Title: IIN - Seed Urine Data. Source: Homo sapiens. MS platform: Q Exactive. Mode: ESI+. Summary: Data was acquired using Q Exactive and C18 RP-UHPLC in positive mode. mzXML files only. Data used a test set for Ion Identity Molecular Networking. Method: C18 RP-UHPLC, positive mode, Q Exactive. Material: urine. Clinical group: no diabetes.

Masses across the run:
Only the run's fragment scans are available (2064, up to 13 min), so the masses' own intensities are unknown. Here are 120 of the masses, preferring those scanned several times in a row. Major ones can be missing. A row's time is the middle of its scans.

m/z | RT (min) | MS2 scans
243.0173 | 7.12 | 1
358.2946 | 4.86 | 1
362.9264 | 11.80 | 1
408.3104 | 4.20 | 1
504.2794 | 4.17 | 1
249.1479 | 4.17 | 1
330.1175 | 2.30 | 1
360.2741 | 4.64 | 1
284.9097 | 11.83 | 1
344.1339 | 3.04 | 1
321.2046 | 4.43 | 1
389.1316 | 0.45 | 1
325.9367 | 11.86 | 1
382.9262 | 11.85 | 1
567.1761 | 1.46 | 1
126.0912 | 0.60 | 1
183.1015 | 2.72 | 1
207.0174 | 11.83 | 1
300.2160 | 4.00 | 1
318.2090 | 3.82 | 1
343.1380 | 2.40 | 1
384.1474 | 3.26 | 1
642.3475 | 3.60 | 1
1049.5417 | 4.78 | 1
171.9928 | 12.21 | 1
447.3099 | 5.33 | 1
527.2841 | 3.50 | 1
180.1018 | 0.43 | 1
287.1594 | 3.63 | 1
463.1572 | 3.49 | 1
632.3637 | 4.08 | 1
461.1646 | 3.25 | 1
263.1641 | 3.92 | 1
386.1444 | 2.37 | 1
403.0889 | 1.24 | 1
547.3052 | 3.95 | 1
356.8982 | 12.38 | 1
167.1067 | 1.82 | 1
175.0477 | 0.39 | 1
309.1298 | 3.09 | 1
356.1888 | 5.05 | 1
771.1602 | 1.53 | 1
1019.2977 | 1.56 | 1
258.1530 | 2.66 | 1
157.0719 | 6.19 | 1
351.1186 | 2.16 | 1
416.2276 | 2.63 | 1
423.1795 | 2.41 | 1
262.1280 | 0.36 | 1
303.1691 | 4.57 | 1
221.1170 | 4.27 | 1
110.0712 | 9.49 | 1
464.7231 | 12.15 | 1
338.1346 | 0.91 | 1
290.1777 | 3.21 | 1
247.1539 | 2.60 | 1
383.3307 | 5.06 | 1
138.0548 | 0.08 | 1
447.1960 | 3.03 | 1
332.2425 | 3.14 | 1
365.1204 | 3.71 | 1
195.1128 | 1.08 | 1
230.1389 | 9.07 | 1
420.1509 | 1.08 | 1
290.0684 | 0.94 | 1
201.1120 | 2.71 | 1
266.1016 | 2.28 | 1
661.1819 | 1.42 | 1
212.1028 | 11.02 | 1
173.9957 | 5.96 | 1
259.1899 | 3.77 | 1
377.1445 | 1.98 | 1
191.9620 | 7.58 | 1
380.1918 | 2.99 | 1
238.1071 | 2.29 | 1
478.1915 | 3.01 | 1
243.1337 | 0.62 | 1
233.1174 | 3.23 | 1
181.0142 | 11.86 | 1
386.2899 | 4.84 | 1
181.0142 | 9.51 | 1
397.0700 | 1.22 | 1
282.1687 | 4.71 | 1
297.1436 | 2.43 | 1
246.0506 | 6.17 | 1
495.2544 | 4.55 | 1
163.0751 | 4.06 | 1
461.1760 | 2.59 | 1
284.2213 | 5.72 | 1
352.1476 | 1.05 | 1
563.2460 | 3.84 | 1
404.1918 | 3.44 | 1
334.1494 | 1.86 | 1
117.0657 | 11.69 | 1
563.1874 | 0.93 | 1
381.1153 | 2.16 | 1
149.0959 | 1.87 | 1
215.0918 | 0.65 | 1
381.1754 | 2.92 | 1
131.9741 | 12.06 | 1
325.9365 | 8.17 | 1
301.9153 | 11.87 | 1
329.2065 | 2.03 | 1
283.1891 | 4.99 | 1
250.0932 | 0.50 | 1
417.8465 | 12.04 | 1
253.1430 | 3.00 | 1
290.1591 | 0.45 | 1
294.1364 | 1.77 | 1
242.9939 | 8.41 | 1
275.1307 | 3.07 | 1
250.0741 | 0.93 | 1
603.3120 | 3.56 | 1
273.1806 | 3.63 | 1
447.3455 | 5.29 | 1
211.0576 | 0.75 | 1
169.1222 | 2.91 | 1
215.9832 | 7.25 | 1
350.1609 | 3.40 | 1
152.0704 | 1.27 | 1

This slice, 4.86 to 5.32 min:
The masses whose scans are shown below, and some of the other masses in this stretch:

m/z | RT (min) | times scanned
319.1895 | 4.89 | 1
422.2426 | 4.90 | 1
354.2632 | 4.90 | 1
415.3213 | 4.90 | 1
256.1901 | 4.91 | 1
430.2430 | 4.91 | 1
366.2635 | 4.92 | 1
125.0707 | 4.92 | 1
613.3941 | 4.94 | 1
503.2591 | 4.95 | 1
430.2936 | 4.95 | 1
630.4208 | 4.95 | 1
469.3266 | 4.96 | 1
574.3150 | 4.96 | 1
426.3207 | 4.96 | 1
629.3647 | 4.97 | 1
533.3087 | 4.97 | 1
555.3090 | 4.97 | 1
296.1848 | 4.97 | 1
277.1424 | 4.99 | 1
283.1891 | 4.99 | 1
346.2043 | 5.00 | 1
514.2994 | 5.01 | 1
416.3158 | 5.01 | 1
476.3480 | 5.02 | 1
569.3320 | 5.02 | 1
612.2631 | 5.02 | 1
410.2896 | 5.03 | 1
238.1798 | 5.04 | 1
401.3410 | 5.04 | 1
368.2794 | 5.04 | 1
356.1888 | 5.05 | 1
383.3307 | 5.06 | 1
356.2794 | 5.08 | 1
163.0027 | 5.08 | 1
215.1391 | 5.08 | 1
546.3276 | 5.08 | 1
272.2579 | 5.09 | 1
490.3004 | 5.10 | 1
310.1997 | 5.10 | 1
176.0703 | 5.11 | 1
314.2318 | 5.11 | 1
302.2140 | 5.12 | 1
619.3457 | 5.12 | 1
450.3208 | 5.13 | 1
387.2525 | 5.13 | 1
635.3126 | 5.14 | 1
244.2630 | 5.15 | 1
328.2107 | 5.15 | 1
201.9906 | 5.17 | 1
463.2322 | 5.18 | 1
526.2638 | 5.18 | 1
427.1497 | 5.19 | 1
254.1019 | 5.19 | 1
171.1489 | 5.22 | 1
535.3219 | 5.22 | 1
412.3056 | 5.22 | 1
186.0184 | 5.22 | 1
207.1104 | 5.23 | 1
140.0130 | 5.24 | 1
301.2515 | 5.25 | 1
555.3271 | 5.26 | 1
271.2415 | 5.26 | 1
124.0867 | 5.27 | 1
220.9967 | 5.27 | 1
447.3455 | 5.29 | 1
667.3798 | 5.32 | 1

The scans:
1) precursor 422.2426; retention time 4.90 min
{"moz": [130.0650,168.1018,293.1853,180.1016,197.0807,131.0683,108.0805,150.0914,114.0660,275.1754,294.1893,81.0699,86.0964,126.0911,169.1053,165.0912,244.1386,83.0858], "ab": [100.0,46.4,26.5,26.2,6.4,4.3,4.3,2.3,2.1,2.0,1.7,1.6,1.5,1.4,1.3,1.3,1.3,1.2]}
C25H32N3O3+; most likely C25H31N3O3 as [M+H]+. No structure assigned. Estimated probability 0.90.
Peak assignments: 293.1853: C16H25N2O3+; 180.1016: C10H14NO2+; 168.1018: C9H14NO2+; 130.0650: C9H8N+; 108.0805: C7H10N+

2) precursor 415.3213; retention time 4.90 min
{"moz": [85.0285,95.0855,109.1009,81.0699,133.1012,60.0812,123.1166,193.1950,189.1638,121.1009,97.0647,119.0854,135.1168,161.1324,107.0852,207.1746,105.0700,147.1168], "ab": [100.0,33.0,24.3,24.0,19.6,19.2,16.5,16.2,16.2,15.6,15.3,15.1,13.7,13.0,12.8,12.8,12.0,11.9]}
The ion is C27H43O3+. Estimated probability 1.00.
Peak assignments: 207.1746: C14H23O+; 193.1950: C14H25+; 189.1638: C14H21+; 161.1324: C12H17+; 147.1168: C11H15+; 135.1168: C10H15+; 133.1012: C10H13+; 123.1166: C9H15+; 121.1009: C9H13+; 119.0854: C9H11+; 109.1009: C8H13+; 107.0852: C8H11+; 105.0700: C8H9+; 97.0647: C6H9O+; 95.0855: C7H11+; 85.0285: C4H5O2+; 81.0699: C6H9+

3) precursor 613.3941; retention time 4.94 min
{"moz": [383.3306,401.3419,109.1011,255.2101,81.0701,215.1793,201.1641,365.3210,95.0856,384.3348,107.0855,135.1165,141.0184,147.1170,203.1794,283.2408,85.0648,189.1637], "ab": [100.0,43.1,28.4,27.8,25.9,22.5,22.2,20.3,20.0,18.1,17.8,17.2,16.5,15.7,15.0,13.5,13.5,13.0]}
C33H57O10+; most likely C33H56O10 as [M+H]+. No structure assigned. Estimated probability 0.92. Likely class: Steroids and steroid derivatives.
Peak assignments: 401.3419: C27H45O2+; 383.3306: C27H43O+; 283.2408: C21H31+; 255.2101: C19H27+; 215.1793: C16H23+; 203.1794: C15H23+; 201.1641: C15H21+; 189.1637: C14H21+; 147.1170: C11H15+; 141.0184: C6H5O4+; 135.1165: C10H15+; 109.1011: C8H13+; 107.0855: C8H11+; 95.0856: C7H11+; 85.0648: C5H9O+; 81.0701: C6H9+

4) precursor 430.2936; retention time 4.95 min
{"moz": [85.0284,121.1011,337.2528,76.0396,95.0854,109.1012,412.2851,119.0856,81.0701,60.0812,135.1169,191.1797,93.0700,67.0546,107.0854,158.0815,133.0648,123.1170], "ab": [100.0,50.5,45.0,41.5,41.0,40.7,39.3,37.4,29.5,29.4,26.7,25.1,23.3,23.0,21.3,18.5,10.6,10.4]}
Tentative composition C26H40NO4+. A better scan would help confirm this. Estimated probability 0.89.
Peak assignments: 412.2851: C26H38NO3+; 337.2528: C24H33O+; 191.1797: C14H23+; 158.0815: C7H12NO3+; 135.1169: C10H15+; 133.0648: C9H9O+; 123.1170: C9H15+; 121.1011: C9H13+; 119.0856: C9H11+; 109.1012: C8H13+; 107.0854: C8H11+; 95.0854: C7H11+; 93.0700: C7H9+; 85.0284: C4H5O2+; 81.0701: C6H9+; 76.0396: C2H6NO2+; 67.0546: C5H7+; 60.0812: C3H10N+

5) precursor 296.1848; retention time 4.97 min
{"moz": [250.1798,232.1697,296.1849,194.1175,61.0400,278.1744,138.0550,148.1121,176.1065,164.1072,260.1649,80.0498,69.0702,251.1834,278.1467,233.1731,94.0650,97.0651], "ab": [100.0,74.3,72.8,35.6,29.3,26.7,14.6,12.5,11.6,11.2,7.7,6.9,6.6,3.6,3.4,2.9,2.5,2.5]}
C16H26NO4+; most likely C16H25NO4 as [M+H]+. No structure assigned. Estimated probability 0.94. Likely class: Carboxylic acids and derivatives.
Peak assignments: 296.1849: C16H26NO4+ (precursor); 278.1744: C16H24NO3+; 260.1649: C16H22NO2+; 250.1798: C15H24NO2+; 232.1697: C15H22NO+; 194.1175: C11H16NO2+; 176.1065: C11H14NO+; 164.1072: C10H14NO+; 148.1121: C10H14N+; 138.0550: C7H8NO2+; 80.0498: C5H6N+; 69.0702: C5H9+

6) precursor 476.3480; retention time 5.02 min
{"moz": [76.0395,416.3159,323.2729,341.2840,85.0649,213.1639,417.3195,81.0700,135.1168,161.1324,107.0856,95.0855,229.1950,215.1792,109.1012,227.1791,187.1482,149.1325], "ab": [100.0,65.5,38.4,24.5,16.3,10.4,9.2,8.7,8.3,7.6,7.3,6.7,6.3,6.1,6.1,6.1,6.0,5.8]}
C27H46N3O4+; most likely C27H45N3O4 as [M+H]+. No structure assigned. Estimated probability 0.96.
Peak assignments: 416.3159: C26H42NO3+; 341.2840: C24H37O+; 323.2729: C24H35+; 229.1950: C17H25+; 227.1791: C17H23+; 215.1792: C16H23+; 213.1639: C16H21+; 187.1482: C14H19+; 161.1324: C12H17+; 149.1325: C11H17+; 135.1168: C10H15+; 109.1012: C8H13+; 107.0856: C8H11+; 95.0855: C7H11+; 85.0649: C5H9O+; 81.0700: C6H9+; 76.0395: C2H6NO2+
Ranked candidates for C27H45N3O4 [M+H]+: CC(CCC(=O)NCC(=O)O)C1CCC2C3CCC4CC(NC(N)=O)CCC4(C)C3CCC12C (in silico) 0.15; something else 0.85

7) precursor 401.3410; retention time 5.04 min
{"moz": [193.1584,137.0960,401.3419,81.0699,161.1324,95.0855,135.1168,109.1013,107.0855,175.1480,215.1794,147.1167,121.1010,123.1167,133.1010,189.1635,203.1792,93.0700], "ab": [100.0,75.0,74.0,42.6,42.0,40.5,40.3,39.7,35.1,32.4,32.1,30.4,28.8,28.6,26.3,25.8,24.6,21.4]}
The ion is C27H45O2+. Estimated probability 0.98.
Peak assignments: 401.3419: C27H45O2+ (precursor); 215.1794: C16H23+; 203.1792: C15H23+; 193.1584: C13H21O+; 189.1635: C14H21+; 175.1480: C13H19+; 161.1324: C12H17+; 147.1167: C11H15+; 137.0960: C9H13O+; 135.1168: C10H15+; 133.1010: C10H13+; 123.1167: C9H15+; 121.1010: C9H13+; 109.1013: C8H13+; 107.0855: C8H11+; 95.0855: C7H11+; 93.0700: C7H9+; 81.0699: C6H9+
Ranked candidates: CC(=CO)C(=O)CCC(C)C1CCC2C3CCC4CCCCC4(C)C3CCC12C as [M+H]+ 0.07; CC(CCCC(CO)CO)C1CCC2C3C(O)CC4CC(O)CCC4(C)C3CCC12C as [M+H-2H2O]+ 0.05; something else 0.88

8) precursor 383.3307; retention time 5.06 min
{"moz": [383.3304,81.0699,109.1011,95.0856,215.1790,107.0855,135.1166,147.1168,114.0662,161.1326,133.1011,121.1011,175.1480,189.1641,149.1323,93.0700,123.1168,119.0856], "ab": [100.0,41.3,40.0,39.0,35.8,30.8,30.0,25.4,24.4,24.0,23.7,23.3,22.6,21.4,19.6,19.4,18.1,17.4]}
The ion is C27H43O+. Estimated probability 0.99. Likely class: Steroids and steroid derivatives.
Peak assignments: 383.3304: C27H43O+ (precursor); 215.1790: C16H23+; 189.1641: C14H21+; 175.1480: C13H19+; 161.1326: C12H17+; 149.1323: C11H17+; 147.1168: C11H15+; 135.1166: C10H15+; 133.1011: C10H13+; 123.1168: C9H15+; 121.1011: C9H13+; 119.0856: C9H11+; 109.1011: C8H13+; 107.0855: C8H11+; 95.0856: C7H11+; 93.0700: C7H9+; 81.0699: C6H9+

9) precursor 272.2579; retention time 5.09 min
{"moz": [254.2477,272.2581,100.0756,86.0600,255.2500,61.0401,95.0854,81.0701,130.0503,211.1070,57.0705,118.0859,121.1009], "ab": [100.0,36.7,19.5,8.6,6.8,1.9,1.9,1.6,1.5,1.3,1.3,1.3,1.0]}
C16H34NO2+; most likely C16H33NO2 as [M+H]+. No structure assigned. Estimated probability 0.81.
Peak assignments: 272.2581: C16H34NO2+ (precursor); 254.2477: C16H32NO+; 100.0756: C5H10NO+; 86.0600: C4H8NO+
Ranked candidates for C16H33NO2 [M+H]+: CCCCCCCCCCCCN1CCOC(O)C1 (in silico) 0.11; something else 0.89

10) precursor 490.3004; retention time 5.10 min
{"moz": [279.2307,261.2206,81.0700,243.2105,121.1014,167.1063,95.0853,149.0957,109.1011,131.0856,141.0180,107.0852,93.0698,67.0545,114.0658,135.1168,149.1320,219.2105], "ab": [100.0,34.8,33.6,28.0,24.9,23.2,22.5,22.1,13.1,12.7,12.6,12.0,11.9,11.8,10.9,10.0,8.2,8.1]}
C24H44NO9+; most likely C24H40O9 as [M+NH4]+. No structure assigned. Estimated probability 0.96.
Peak assignments: 279.2307: C18H31O2+; 261.2206: C18H29O+; 243.2105: C18H27+; 219.2105: C16H27+; 167.1063: C10H15O2+; 149.1320: C11H17+; 149.0957: C10H13O+; 141.0180: C6H5O4+; 135.1168: C10H15+; 131.0856: C10H11+; 121.1014: C9H13+; 109.1011: C8H13+; 107.0852: C8H11+; 95.0853: C7H11+; 93.0698: C7H9+; 81.0700: C6H9+; 67.0545: C5H7+

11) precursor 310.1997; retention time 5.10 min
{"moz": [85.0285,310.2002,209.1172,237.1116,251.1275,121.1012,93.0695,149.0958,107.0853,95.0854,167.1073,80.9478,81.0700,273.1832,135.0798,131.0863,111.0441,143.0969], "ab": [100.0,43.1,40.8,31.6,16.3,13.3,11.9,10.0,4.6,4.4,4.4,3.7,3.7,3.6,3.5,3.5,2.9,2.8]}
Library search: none. Formula candidates: C17H28NO4+ 0.42. Losses from the precursor: C3H9N to 251.1275. By mass alone: 121.1012 C9H13+, 93.0695 C7H9+, 85.0285 C4H5O2+.

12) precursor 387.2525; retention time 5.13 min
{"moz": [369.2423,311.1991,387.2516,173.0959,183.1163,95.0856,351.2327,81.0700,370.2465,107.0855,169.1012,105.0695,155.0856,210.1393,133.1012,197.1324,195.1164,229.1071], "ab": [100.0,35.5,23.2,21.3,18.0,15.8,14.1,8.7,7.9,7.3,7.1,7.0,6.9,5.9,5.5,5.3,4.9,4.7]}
The ion is C24H35O4+. Estimated probability 1.00.
Peak assignments: 387.2516: C24H35O4+ (precursor); 369.2423: C24H33O3+; 351.2327: C24H31O2+; 311.1991: C21H27O2+; 197.1324: C15H17+; 195.1164: C15H15+; 183.1163: C14H15+; 173.0959: C12H13O+; 169.1012: C13H13+; 155.0856: C12H11+; 133.1012: C10H13+; 107.0855: C8H11+; 105.0695: C8H9+; 95.0856: C7H11+; 81.0700: C6H9+

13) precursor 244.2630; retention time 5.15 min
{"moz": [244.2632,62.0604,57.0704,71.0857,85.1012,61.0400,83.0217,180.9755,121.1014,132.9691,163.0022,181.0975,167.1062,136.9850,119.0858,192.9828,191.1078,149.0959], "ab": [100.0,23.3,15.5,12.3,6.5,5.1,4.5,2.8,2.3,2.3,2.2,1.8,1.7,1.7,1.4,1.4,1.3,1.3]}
Tentative composition C15H34NO+. A better scan would help confirm this. Estimated probability 0.78.
Peak assignments: 244.2632: C15H34NO+ (precursor); 85.1012: C6H13+; 71.0857: C5H11+; 62.0604: C2H8NO+; 57.0704: C4H9+
Ranked candidates for C15H33NO [M+H]+: laurixamine, CCCCCCCCCCCCOCCCN 0.15; 15-aminopentadecan-1-ol, NCCCCCCCCCCCCCCCO 0.03; 15-aminopentadecan-2-ol, CC(O)CCCCCCCCCCCCCN 0.03; something else 0.79

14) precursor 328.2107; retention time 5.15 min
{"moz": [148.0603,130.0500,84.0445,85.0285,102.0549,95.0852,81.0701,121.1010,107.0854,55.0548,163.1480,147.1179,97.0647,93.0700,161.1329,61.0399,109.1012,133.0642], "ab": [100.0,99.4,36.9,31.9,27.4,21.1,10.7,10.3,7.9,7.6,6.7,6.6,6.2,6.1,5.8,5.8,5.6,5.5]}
The ion is C17H30NO5+. Estimated probability 0.99. Likely class: Carboxylic acids and derivatives.
Peak assignments: 163.1480: C12H19+; 161.1329: C12H17+; 148.0603: C5H10NO4+; 133.0642: C9H9O+; 130.0500: C5H8NO3+; 121.1010: C9H13+; 109.1012: C8H13+; 107.0854: C8H11+; 102.0549: C4H8NO2+; 97.0647: C6H9O+; 95.0852: C7H11+; 93.0700: C7H9+; 85.0285: C4H5O2+; 84.0445: C4H6NO+; 81.0701: C6H9+; 55.0548: C4H7+

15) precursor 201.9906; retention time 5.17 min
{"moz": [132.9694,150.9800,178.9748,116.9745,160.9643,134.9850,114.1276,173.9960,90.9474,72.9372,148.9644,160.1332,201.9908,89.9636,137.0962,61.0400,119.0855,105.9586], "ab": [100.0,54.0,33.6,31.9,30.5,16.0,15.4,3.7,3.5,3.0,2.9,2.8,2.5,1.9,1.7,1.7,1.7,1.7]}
Reads as inorganic or metal-containing ion. Estimated probability 0.80.

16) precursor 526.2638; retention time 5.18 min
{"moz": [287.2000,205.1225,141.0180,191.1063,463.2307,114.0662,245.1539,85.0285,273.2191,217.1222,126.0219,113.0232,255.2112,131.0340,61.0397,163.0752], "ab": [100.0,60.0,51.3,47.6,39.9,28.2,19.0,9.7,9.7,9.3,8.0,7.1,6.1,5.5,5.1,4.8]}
C26H40NO10+; most likely C26H36O10 as [M+NH4]+. No structure assigned. Estimated probability 0.85. Likely class: Prenol lipids.
Peak assignments: 463.2307: C25H35O8+; 287.2000: C19H27O2+; 255.2112: C19H27+; 245.1539: C16H21O2+; 217.1222: C14H17O2+; 205.1225: C13H17O2+; 191.1063: C12H15O2+; 163.0752: C10H11O2+; 141.0180: C6H5O4+; 131.0340: C5H7O4+; 113.0232: C5H5O3+; 85.0285: C4H5O2+

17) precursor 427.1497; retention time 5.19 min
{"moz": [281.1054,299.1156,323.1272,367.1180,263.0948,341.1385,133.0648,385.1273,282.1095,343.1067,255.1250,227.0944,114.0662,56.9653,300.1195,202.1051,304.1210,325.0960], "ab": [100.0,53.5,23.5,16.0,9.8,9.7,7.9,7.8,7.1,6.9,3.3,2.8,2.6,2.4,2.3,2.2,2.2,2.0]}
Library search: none. Formula candidates: C22H23N2O7+ 0.74. If right, neutral C22H22N2O7, [M+H]+. Under C22H23N2O7+: peaks explained: 385.1273 C21H21O7+, 367.1180 C21H19O6+, 343.1067 C21H15N2O3+, 341.1385 C20H21O5+, 323.1272 C20H19O4+, 133.0648 C9H9O+.

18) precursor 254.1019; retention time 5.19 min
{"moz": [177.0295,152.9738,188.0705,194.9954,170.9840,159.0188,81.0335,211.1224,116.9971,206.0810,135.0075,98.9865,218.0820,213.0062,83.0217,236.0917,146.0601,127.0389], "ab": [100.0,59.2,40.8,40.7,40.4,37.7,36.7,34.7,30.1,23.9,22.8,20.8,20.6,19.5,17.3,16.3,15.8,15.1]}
Reads as calcium adduct ion (CaC6H20N3O5+). Estimated probability 0.61.

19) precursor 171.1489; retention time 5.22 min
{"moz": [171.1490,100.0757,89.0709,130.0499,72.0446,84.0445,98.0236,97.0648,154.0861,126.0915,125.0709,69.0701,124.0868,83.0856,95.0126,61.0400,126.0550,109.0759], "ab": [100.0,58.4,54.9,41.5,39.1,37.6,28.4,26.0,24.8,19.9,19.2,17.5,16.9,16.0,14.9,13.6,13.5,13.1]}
C9H19N2O+; most likely C9H18N2O as [M+H]+. No structure assigned. Estimated probability 0.81.
Peak assignments: 171.1490: C9H19N2O+ (precursor); 126.0915: C7H12NO+; 109.0759: C6H9N2+; 100.0757: C5H10NO+; 97.0648: C6H9O+; 89.0709: C3H9N2O+; 84.0445: C4H6NO+; 83.0856: C6H11+; 72.0446: C3H6NO+; 69.0701: C5H9+

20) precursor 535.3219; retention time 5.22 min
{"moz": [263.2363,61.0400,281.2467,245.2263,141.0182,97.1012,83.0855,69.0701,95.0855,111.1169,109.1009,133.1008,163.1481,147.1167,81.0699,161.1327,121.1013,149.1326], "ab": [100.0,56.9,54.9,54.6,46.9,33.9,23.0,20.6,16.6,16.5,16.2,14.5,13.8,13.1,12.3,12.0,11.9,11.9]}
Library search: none. Formula candidates: C25H47N2O10+ 0.39. By mass alone: 163.1481 C12H19+, 161.1327 C12H17+, 149.1326 C11H17+, 147.1167 C11H15+, 133.1008 C10H13+, 121.1013 C9H13+, 111.1169 C8H15+, 109.1009 C8H13+, 97.1012 C7H13+, 95.0855 C7H11+, 83.0855 C6H11+, 81.0699 C6H9+, 69.0701 C5H9+.

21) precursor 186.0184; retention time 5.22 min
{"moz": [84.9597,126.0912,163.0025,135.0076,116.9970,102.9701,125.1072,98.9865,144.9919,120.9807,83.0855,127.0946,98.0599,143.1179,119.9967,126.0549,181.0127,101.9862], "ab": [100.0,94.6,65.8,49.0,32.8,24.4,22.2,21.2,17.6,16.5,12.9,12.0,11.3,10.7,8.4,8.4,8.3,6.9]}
Reads as inorganic or metal-containing ion. A better scan would help confirm this. Estimated probability 0.78.

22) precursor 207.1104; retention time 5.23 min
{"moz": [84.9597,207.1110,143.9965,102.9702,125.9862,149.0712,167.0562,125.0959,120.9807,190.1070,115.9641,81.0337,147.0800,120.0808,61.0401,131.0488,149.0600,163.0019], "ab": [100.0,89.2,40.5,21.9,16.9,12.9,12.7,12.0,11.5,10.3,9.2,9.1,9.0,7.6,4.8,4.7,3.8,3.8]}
Tentative composition C9H16N2NaO2+. Another ion of the same compound would help confirm this. Much of the strong signal is not assigned to this ion.

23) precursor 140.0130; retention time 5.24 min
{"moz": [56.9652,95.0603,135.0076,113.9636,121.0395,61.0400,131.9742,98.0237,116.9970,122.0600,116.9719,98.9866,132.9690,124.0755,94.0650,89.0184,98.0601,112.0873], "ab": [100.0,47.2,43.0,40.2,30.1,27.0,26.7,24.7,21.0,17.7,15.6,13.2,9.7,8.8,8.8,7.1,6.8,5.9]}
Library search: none. Formula: undetermined.

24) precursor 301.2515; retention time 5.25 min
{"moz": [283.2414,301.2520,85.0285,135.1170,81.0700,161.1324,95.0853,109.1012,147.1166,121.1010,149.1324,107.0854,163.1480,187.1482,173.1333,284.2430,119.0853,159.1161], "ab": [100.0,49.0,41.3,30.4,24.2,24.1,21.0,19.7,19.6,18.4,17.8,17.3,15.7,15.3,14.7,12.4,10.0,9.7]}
The ion is C21H33O+. Estimated probability 1.00.
Peak assignments: 301.2520: C21H33O+ (precursor); 283.2414: C21H31+; 187.1482: C14H19+; 173.1333: C13H17+; 163.1480: C12H19+; 161.1324: C12H17+; 159.1161: C12H15+; 149.1324: C11H17+; 147.1166: C11H15+; 135.1170: C10H15+; 121.1010: C9H13+; 119.0853: C9H11+; 109.1012: C8H13+; 107.0854: C8H11+; 95.0853: C7H11+; 81.0700: C6H9+

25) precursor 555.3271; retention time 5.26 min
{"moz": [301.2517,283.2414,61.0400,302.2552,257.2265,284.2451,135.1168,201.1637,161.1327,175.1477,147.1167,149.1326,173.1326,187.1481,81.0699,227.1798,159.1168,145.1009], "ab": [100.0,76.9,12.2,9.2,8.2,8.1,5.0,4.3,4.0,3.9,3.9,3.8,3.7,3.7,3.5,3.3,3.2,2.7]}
C28H47N2O9+; most likely C28H43NO9 as [M+NH4]+. No structure assigned. Estimated probability 0.73.
Peak assignments: 301.2517: C21H33O+; 283.2414: C21H31+; 257.2265: C19H29+; 201.1637: C15H21+; 161.1327: C12H17+; 135.1168: C10H15+
Ranked candidates for C28H43NO9 [M+NH4]+: CC(=O)C1CCC2C3CCC4CC(OC(=O)NC5OC(C(=O)O)C(O)C(O)C5O)CCC4(C)C3CCC12C (in silico) 0.13; something else 0.87

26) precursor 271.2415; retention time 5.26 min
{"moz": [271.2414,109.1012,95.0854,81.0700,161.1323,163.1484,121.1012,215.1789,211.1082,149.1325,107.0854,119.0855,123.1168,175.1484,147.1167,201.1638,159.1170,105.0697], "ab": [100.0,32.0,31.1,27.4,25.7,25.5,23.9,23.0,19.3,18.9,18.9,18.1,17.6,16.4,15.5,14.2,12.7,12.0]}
The ion is C20H31+. Estimated probability 1.00.
Peak assignments: 271.2414: C20H31+ (precursor); 215.1789: C16H23+; 201.1638: C15H21+; 175.1484: C13H19+; 163.1484: C12H19+; 161.1323: C12H17+; 159.1170: C12H15+; 149.1325: C11H17+; 147.1167: C11H15+; 123.1168: C9H15+; 121.1012: C9H13+; 119.0855: C9H11+; 109.1012: C8H13+; 107.0854: C8H11+; 105.0697: C8H9+; 95.0854: C7H11+; 81.0700: C6H9+

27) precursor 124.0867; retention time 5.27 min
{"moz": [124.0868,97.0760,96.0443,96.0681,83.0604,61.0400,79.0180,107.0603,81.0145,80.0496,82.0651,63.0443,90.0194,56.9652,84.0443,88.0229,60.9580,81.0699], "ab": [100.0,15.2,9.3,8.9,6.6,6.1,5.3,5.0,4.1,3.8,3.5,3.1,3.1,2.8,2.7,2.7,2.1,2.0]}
The ion is C6H10N3+.

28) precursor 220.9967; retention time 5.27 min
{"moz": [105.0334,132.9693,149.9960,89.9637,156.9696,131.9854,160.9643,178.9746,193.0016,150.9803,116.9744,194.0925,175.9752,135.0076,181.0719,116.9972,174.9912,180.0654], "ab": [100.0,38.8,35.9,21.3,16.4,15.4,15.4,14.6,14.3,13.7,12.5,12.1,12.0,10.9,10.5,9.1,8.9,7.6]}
Reads as iron adduct ion (FeC3H9N4O4+). A better scan would help confirm this. Estimated probability 0.82.

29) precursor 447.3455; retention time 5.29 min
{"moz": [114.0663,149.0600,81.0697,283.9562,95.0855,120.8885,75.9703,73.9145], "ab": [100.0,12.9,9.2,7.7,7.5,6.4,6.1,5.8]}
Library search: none. Formula: undetermined. By mass alone: 95.0855 C7H11+, 81.0697 C6H9+.

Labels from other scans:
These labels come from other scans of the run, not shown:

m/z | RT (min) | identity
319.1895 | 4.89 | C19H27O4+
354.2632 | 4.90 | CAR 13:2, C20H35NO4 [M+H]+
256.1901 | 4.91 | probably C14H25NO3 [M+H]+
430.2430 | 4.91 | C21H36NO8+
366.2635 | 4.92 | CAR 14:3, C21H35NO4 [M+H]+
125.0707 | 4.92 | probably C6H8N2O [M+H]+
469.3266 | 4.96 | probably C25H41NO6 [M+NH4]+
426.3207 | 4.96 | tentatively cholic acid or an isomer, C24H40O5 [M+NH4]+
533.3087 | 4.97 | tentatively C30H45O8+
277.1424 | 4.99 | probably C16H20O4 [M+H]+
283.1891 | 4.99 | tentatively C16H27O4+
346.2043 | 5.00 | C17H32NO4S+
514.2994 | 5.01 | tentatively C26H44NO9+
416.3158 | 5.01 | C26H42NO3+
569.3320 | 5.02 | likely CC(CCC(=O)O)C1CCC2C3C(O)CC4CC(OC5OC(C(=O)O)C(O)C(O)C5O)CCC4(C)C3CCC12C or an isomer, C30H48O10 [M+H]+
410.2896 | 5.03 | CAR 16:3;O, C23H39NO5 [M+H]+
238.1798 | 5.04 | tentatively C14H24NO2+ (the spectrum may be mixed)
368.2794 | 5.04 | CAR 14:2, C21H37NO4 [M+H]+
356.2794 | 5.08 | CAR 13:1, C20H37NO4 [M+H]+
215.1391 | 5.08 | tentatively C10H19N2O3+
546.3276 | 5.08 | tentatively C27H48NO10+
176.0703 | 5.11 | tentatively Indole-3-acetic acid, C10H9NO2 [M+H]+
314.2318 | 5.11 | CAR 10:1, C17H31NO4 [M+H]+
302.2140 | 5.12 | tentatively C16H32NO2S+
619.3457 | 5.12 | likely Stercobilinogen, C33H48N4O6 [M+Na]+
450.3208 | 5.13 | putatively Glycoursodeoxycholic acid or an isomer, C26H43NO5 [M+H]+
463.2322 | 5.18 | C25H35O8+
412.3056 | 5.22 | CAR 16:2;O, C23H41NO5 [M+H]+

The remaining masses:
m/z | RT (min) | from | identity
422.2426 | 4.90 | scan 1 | probably C25H31N3O3 [M+H]+
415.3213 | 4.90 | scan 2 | C27H43O3+
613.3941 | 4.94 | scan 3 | probably C33H56O10 [M+H]+
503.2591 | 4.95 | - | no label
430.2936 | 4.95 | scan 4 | tentatively C26H40NO4+
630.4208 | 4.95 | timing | probably [M+NH4]+ of the molecule that gives 613.3941 (C33H56O10)
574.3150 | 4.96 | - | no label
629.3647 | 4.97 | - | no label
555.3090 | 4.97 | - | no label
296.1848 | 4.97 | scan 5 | probably C16H25NO4 [M+H]+
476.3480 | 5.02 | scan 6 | probably C27H45N3O4 [M+H]+
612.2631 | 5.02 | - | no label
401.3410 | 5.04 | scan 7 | C27H45O2+
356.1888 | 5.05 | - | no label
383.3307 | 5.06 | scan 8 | C27H43O+
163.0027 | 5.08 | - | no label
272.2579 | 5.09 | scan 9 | probably C16H33NO2 [M+H]+
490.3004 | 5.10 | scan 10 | probably C24H40O9 [M+NH4]+
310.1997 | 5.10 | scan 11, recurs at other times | no label (perhaps background, or a peak's tail)
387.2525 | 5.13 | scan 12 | C24H35O4+
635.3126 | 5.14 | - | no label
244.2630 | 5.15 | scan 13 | tentatively C15H34NO+
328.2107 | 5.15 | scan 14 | C17H30NO5+
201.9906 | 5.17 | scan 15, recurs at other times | probably an inorganic or metal-containing ion (perhaps background, or a peak's tail)
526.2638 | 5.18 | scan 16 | probably C26H36O10 [M+NH4]+
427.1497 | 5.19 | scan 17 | no label
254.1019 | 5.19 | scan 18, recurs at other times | probably a calcium adduct ion (perhaps background, or a peak's tail)
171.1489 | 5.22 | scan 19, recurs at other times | probably C9H18N2O [M+H]+ (perhaps background, or a peak's tail)
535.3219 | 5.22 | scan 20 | no label
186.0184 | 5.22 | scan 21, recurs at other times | probably an inorganic or metal-containing ion (perhaps background, or a peak's tail)
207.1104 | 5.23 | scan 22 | tentatively C9H16N2NaO2+ (the spectrum may be mixed)
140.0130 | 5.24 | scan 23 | no label
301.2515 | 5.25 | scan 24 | C21H33O+
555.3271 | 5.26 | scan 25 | probably C28H43NO9 [M+NH4]+
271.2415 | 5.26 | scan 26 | C20H31+
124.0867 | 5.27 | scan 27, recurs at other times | probably C6H10N3+ (perhaps background, or a peak's tail)
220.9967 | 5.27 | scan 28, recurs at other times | probably an iron adduct ion (perhaps background, or a peak's tail)
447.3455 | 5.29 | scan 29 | no label
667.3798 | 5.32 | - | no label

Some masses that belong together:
- At 4.94 min, 2 masses probably come from one molecule, C33H56O10: 613.3941 [M+H]+ and 630.4208 [M+NH4]+.